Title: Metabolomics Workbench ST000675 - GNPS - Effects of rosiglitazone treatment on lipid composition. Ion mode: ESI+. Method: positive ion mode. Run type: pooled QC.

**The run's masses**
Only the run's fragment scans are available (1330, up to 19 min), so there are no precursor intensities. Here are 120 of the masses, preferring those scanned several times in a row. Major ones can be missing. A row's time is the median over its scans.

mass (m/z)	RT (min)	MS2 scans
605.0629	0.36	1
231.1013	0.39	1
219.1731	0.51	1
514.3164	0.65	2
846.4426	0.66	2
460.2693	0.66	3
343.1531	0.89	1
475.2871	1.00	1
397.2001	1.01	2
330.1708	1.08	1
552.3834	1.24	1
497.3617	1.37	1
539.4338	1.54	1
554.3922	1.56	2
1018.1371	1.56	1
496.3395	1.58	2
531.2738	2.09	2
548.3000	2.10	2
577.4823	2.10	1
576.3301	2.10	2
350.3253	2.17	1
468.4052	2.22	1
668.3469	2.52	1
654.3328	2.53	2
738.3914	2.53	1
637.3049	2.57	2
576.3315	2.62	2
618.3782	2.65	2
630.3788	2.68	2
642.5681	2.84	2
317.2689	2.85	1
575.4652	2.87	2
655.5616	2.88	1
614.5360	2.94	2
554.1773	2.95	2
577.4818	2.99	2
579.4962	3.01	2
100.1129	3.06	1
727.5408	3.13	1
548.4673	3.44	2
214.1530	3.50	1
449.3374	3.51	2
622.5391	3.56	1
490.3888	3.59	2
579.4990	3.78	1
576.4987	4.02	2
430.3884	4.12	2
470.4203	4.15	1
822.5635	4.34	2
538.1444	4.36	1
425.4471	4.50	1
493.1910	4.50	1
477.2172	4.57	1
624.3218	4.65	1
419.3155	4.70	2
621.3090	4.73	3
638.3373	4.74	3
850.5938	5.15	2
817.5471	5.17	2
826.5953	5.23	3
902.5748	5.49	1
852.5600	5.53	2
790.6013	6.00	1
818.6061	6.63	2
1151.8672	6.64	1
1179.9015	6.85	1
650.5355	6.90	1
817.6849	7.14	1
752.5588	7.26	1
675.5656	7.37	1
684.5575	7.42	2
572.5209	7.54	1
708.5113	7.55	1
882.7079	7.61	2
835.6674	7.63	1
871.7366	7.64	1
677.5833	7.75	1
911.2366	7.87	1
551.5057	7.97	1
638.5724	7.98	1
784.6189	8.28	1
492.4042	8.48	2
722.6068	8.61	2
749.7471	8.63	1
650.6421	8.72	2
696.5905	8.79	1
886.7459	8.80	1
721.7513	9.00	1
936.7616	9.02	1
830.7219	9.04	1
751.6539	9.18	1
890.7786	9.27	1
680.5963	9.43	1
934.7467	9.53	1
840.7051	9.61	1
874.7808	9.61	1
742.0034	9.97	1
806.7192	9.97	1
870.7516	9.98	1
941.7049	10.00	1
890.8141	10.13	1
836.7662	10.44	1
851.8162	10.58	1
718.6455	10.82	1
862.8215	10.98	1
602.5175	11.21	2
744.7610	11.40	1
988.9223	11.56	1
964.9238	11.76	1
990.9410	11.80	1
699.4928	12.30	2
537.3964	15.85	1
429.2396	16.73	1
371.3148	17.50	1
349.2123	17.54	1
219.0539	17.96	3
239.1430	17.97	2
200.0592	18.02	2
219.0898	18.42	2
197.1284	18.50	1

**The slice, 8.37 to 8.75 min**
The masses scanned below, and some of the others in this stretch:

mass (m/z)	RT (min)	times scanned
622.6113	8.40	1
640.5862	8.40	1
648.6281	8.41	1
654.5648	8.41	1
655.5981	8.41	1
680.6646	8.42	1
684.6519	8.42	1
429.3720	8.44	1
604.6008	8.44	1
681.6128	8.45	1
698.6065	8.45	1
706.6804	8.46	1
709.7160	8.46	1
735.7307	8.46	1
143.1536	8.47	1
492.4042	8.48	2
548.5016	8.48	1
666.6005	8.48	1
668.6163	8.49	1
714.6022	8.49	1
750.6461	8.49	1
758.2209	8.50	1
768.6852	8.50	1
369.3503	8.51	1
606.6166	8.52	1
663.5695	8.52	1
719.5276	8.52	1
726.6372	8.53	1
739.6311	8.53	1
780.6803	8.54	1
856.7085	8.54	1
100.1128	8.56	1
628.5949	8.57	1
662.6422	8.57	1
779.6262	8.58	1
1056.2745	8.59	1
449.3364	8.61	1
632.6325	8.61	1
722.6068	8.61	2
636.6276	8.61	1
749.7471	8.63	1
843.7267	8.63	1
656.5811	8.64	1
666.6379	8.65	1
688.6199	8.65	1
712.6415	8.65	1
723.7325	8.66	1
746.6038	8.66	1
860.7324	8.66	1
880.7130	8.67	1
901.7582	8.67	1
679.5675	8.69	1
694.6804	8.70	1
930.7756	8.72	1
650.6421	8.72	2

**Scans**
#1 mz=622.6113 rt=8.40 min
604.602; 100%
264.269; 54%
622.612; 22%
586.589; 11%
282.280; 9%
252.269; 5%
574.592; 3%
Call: Level 3: Cer 18:1;O2/22:0 | C40H79NO3 | [M+H]+. Double-bond positions are not determined.
Fragment ions: 622.612 precursor | 604.602 C40H78NO2+ (H2O lost) | 586.589 C40H76NO+ (2 H2O lost) | 282.280 C18H36NO+ | 264.269 C18H34N+ | 252.269 C17H34N+

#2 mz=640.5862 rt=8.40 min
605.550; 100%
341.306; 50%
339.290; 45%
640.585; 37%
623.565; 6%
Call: DG 18:0_18:1, C39H74O5, [M+NH4]+; diacylglycerol by its class-specific fragments. Double-bond positions are not determined.
Fragment ions: 640.585 precursor | 623.565 C39H75O5+ (NH3 lost) | 605.550 C39H73O4+ (H2O + NH3 lost) | 341.306 C21H41O3+ | 339.290 C21H39O3+

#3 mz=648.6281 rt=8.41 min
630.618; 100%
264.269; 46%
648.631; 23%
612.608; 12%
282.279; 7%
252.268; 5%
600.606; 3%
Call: ceramide; Cer 18:1;O2/24:1; C42H81NO3; [M+H]+.
Fragment ions: 648.631 precursor | 630.618 C42H80NO2+ (H2O lost) | 612.608 C42H78NO+ (2 H2O lost) | 282.279 C18H36NO+ | 264.269 C18H34N+ | 252.268 C17H34N+

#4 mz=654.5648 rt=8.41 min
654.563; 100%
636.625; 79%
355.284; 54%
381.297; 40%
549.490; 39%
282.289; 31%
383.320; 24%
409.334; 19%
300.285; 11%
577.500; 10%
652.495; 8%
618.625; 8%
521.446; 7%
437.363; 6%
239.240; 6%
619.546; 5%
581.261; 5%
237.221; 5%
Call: The ion is C39H76NO6+. This scan alone may not settle the call.

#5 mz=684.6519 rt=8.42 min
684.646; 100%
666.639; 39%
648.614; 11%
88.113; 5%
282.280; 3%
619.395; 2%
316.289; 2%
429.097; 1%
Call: Tentatively the lipid Cer 42:0;O4 (C42H85NO5, [M+H]+). This scan alone may not settle the call. Estimated probability 0.51.
Fragment ions: 684.646 precursor | 666.639 C42H84NO4+ (H2O lost) | 282.280 C18H36NO+ | 88.113 C5H14N+

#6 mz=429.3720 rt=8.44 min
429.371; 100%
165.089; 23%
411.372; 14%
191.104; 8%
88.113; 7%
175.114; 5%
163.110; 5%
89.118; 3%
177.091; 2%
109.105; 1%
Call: The ion is C29H49O2+.

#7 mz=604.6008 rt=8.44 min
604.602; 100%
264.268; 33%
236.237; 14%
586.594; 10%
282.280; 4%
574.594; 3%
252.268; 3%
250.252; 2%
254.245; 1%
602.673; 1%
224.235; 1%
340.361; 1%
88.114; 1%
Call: Elutes with scan 1, and the two masses fit one molecule, C40H79NO3, as [M+H]+ there and [M+H-H2O]+ here. So this ion is probably C40H78NO2+.
Fragment ions: 604.602 precursor | 586.594 C40H76NO+ (H2O lost) | 574.594 C39H76NO+ (CH2O lost) | 282.280 C18H36NO+ | 264.268 C18H34N+ | 252.268 C17H34N+ | 250.252 C17H32N+ | 236.237 C16H30N+

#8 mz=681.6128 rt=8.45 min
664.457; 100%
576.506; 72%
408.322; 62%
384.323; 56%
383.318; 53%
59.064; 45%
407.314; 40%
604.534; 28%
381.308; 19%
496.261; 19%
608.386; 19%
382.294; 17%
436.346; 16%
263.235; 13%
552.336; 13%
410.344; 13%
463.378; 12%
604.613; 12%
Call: The ion is C41H81N2O5+. Another ion of the same compound would help confirm this.

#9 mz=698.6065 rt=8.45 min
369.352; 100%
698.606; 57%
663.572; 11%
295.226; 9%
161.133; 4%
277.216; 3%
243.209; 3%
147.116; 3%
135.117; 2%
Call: Ion C45H80NO4+, likely [M+NH4]+ of C45H76O4; structure open. Estimated probability 0.99. Class: Steroids and steroid derivatives.
Fragment ions: 698.606 precursor | 663.572 C45H75O3+ (H2O + NH3 lost) | 369.352 C27H45+ | 295.226 C18H31O3+

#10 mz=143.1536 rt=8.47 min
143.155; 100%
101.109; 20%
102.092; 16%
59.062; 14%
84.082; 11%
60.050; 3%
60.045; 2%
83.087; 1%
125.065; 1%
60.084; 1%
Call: Tentative composition C8H19N2+. Another ion of the same compound would help confirm this.

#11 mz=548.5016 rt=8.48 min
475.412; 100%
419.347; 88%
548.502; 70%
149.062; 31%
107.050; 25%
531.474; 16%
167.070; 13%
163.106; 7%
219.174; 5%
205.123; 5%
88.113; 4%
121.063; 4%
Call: Tentative composition C35H66NO3+. This scan alone may not settle the call.

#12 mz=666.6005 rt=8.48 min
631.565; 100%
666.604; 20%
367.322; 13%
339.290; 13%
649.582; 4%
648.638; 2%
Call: Ion C41H80NO5+, likely [M+NH4]+ of C41H76O5; structure open. Estimated probability 0.99. Class: Glycerolipids.
Fragment ions: 666.604 precursor | 631.565 C41H75O4+ (H2O + NH3 lost) | 367.322 C23H43O3+ | 339.290 C21H39O3+

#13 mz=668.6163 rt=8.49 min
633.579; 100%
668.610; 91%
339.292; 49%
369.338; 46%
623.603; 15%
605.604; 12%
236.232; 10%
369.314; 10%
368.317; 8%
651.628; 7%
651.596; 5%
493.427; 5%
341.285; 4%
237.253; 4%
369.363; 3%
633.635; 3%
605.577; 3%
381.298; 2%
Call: Level 4: C41H82NO5+.
Fragment ions: 651.596 C41H79O5+ (NH3 lost) | 633.579 C41H77O4+ (H2O + NH3 lost) | 369.338 C23H45O3+ | 368.317 C22H42NO3+ | 341.285 C24H37O+

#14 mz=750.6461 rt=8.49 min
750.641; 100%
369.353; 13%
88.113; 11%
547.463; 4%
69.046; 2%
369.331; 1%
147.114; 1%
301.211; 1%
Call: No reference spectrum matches. Candidate ion formulas, none certain: C41H89N3O6P+ 0.18. Fragments with one fitting formula: 88.113 C5H14N+.

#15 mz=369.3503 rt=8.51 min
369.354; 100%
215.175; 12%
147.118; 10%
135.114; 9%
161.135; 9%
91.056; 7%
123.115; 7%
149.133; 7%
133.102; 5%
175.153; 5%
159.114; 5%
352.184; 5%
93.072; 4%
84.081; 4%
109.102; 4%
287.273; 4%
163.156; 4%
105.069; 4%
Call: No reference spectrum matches. No formula scored well. Fragments with one fitting formula: 163.156 C6H19N4O+, 149.133 C11H17+, 133.102 C10H13+, 109.102 C8H13+, 84.081 C5H10N+. Often a marker: 84.081 (lysine or pipecolate immonium); isomers are possible.

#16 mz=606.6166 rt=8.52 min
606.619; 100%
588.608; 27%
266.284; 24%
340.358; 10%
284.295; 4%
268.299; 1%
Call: The ion is C40H80NO2+. Estimated probability 1.00. Class: Sphingolipids.
Fragment ions: 606.619 precursor | 588.608 C40H78NO+ (H2O lost) | 340.358 C22H46NO+ | 284.295 C18H38NO+ | 266.284 C18H36N+

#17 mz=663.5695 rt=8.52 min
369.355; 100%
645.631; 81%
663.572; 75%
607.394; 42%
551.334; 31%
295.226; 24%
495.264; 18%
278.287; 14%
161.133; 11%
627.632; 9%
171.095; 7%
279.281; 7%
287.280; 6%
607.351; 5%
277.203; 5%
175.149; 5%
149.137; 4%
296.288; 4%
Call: The ion is C45H75O3+. This scan alone may not settle the call. Some main peaks are unassigned, so the spectrum may be mixed.

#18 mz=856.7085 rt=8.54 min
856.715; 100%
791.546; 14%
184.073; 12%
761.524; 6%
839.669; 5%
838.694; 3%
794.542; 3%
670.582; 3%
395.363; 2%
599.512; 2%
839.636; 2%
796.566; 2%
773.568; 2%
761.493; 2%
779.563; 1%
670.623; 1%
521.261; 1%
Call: Tentative composition C50H99NO7P+. This scan alone may not settle the call.

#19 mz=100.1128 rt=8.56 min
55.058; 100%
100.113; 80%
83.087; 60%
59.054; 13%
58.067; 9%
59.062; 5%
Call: The ion is C6H14N+.

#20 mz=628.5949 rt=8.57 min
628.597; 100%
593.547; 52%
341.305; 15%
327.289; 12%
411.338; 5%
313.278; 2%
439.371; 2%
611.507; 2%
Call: Tentative composition C40H79NNaO2+. Another ion of the same compound would help confirm this.

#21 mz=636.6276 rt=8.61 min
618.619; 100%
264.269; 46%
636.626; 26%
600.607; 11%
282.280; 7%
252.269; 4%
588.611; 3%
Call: Level 3: Cer 18:1;O2/23:0 | C41H81NO3 | [M+H]+.
Fragment ions: 636.626 precursor | 618.619 C41H80NO2+ (H2O lost) | 600.607 C41H78NO+ (2 H2O lost) | 282.280 C18H36NO+ | 264.269 C18H34N+ | 252.269 C17H34N+

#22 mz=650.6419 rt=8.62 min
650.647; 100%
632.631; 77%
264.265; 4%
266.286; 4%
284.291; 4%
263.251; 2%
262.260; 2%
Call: Ion C42H84NO3+, likely [M+H]+ of C42H83NO3; structure open. Estimated probability 0.83. Class: Sphingolipids. This scan alone may not settle the call.
Fragment ions: 650.647 precursor | 632.631 C42H82NO2+ (H2O lost) | 266.286 C18H36N+

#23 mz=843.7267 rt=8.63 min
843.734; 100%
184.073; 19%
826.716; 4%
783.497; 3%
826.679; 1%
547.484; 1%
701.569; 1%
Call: sphingomyelin; SM 44:1;O2; C49H99N2O6P; [M+H]+. Only the total of carbons and double bonds is known.
Fragment ions: 843.734 precursor | 547.484 C32H68O4P+ | 184.073 C5H15NO4P+

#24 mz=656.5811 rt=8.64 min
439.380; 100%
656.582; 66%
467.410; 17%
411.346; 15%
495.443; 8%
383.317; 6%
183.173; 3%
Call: triacylglycerol; TG 36:0; C39H74O6; [M+NH4]+. Only the total of carbons and double bonds is known.
Fragment ions: 656.582 precursor | 495.443 C31H59O4+ | 467.410 C29H55O4+ | 439.380 C27H51O4+ | 411.346 C25H47O4+ | 383.317 C23H43O4+

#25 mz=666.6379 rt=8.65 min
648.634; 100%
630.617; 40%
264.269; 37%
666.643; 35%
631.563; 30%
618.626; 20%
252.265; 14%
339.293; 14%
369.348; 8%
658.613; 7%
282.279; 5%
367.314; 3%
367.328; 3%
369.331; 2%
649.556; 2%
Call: Lipid Cer 42:1;O3 (C42H83NO4, [M+H]+); chains and positions are not fixed. Estimated probability 0.97.
Fragment ions: 666.643 precursor | 648.634 C42H82NO3+ (H2O lost) | 630.617 C42H80NO2+ (2 H2O lost) | 282.279 C18H36NO+ | 264.269 C18H34N+

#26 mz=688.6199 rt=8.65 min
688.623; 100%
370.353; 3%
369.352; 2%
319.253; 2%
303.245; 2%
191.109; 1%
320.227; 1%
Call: Appears at about the same time as scan 25, and the two masses fit one molecule, C42H83NO4, as [M+H]+ there and [M+Na]+ here. That would make the ion C42H83NNaO4+.

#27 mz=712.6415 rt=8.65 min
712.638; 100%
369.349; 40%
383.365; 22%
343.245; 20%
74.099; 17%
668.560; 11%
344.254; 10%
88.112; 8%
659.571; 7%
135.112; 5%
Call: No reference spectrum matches. No formula scored well. Fragments with one fitting formula: 135.112 C5H15N2O2+, 88.112 C5H14N+.

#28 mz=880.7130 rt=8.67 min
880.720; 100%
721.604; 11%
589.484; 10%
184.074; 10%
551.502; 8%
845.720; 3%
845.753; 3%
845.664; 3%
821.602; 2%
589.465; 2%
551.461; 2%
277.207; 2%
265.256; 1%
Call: Level 3: PC O-44:4 | C52H98NO7P | [M+H]+.
Fragment ions: 880.720 precursor | 589.465 C36H64NO3P+• | 551.502 C35H67O4+ | 551.461 C34H64O3P+ | 184.074 C5H15NO4P+

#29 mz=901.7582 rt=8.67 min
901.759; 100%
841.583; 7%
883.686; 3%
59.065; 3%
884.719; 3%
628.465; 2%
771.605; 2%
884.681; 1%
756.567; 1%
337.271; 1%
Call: The ion is C55H101N2O7+. Another ion of the same compound would help confirm this.

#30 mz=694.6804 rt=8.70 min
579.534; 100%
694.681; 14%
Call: Reads as inorganic or metal-containing ion. Estimated probability 0.80.

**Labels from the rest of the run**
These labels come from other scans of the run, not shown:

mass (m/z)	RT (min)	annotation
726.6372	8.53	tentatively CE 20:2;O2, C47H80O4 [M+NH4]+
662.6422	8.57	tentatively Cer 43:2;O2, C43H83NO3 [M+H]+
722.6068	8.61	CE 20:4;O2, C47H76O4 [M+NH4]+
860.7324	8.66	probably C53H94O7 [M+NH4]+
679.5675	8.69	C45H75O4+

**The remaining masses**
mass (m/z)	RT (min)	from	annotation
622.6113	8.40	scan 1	Cer 18:1;O2/22:0, C40H79NO3 [M+H]+
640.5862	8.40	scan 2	DG 18:0_18:1, C39H74O5 [M+NH4]+
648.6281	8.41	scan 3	Cer 18:1;O2/24:1, C42H81NO3 [M+H]+
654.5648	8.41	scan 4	probably C39H76NO6+
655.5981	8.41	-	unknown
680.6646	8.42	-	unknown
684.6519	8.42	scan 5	tentatively Cer 42:0;O4, C42H85NO5 [M+H]+
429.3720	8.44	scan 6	probably C29H49O2+
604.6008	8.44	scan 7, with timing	probably [M+H-H2O]+ of the molecule that gives 622.6113 (Cer 18:1;O2/22:0)
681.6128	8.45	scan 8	probably C41H81N2O5+
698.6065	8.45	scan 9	probably C45H76O4 [M+NH4]+
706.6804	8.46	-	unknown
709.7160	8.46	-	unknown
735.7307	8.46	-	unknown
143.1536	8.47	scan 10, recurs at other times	tentatively C8H19N2+ (perhaps background, or a peak's tail)
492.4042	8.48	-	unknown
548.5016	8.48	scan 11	tentatively C35H66NO3+
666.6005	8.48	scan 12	probably C41H76O5 [M+NH4]+
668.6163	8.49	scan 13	C41H82NO5+
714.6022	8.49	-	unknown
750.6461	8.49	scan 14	unknown
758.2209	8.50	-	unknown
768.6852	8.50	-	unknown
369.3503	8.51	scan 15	unknown
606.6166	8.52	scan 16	C40H80NO2+
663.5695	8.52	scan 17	probably C45H75O3+ (the spectrum may be mixed)
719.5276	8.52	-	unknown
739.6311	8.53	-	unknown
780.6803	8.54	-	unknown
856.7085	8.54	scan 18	tentatively C50H99NO7P+
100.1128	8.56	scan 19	probably C6H14N+
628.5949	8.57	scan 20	tentatively C40H79NNaO2+
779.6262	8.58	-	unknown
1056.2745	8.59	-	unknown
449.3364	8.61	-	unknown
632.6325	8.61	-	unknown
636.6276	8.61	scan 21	Cer 18:1;O2/23:0, C41H81NO3 [M+H]+
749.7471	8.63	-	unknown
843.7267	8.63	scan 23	SM 44:1;O2, C49H99N2O6P [M+H]+
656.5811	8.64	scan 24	TG 36:0, C39H74O6 [M+NH4]+
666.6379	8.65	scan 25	Cer 42:1;O3, C42H83NO4 [M+H]+
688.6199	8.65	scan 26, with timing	probably [M+Na]+ of the molecule that gives 666.6379 (Cer 42:1;O3)
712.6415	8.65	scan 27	unknown
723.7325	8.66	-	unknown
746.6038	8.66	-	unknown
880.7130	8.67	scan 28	PC O-44:4, C52H98NO7P [M+H]+
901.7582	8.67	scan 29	probably C55H101N2O7+
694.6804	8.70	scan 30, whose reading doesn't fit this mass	unknown
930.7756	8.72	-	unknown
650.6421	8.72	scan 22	probably C42H83NO3 [M+H]+

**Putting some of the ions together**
- At 8.40 min, 2 masses probably come from one molecule, Cer 18:1;O2/22:0 (C40H79NO3): 622.6113 [M+H]+ and 604.6008 [M+H-H2O]+.
- At 8.65 min, 2 masses probably come from one molecule, Cer 42:1;O3 (C42H83NO4): 666.6379 [M+H]+ and 688.6199 [M+Na]+.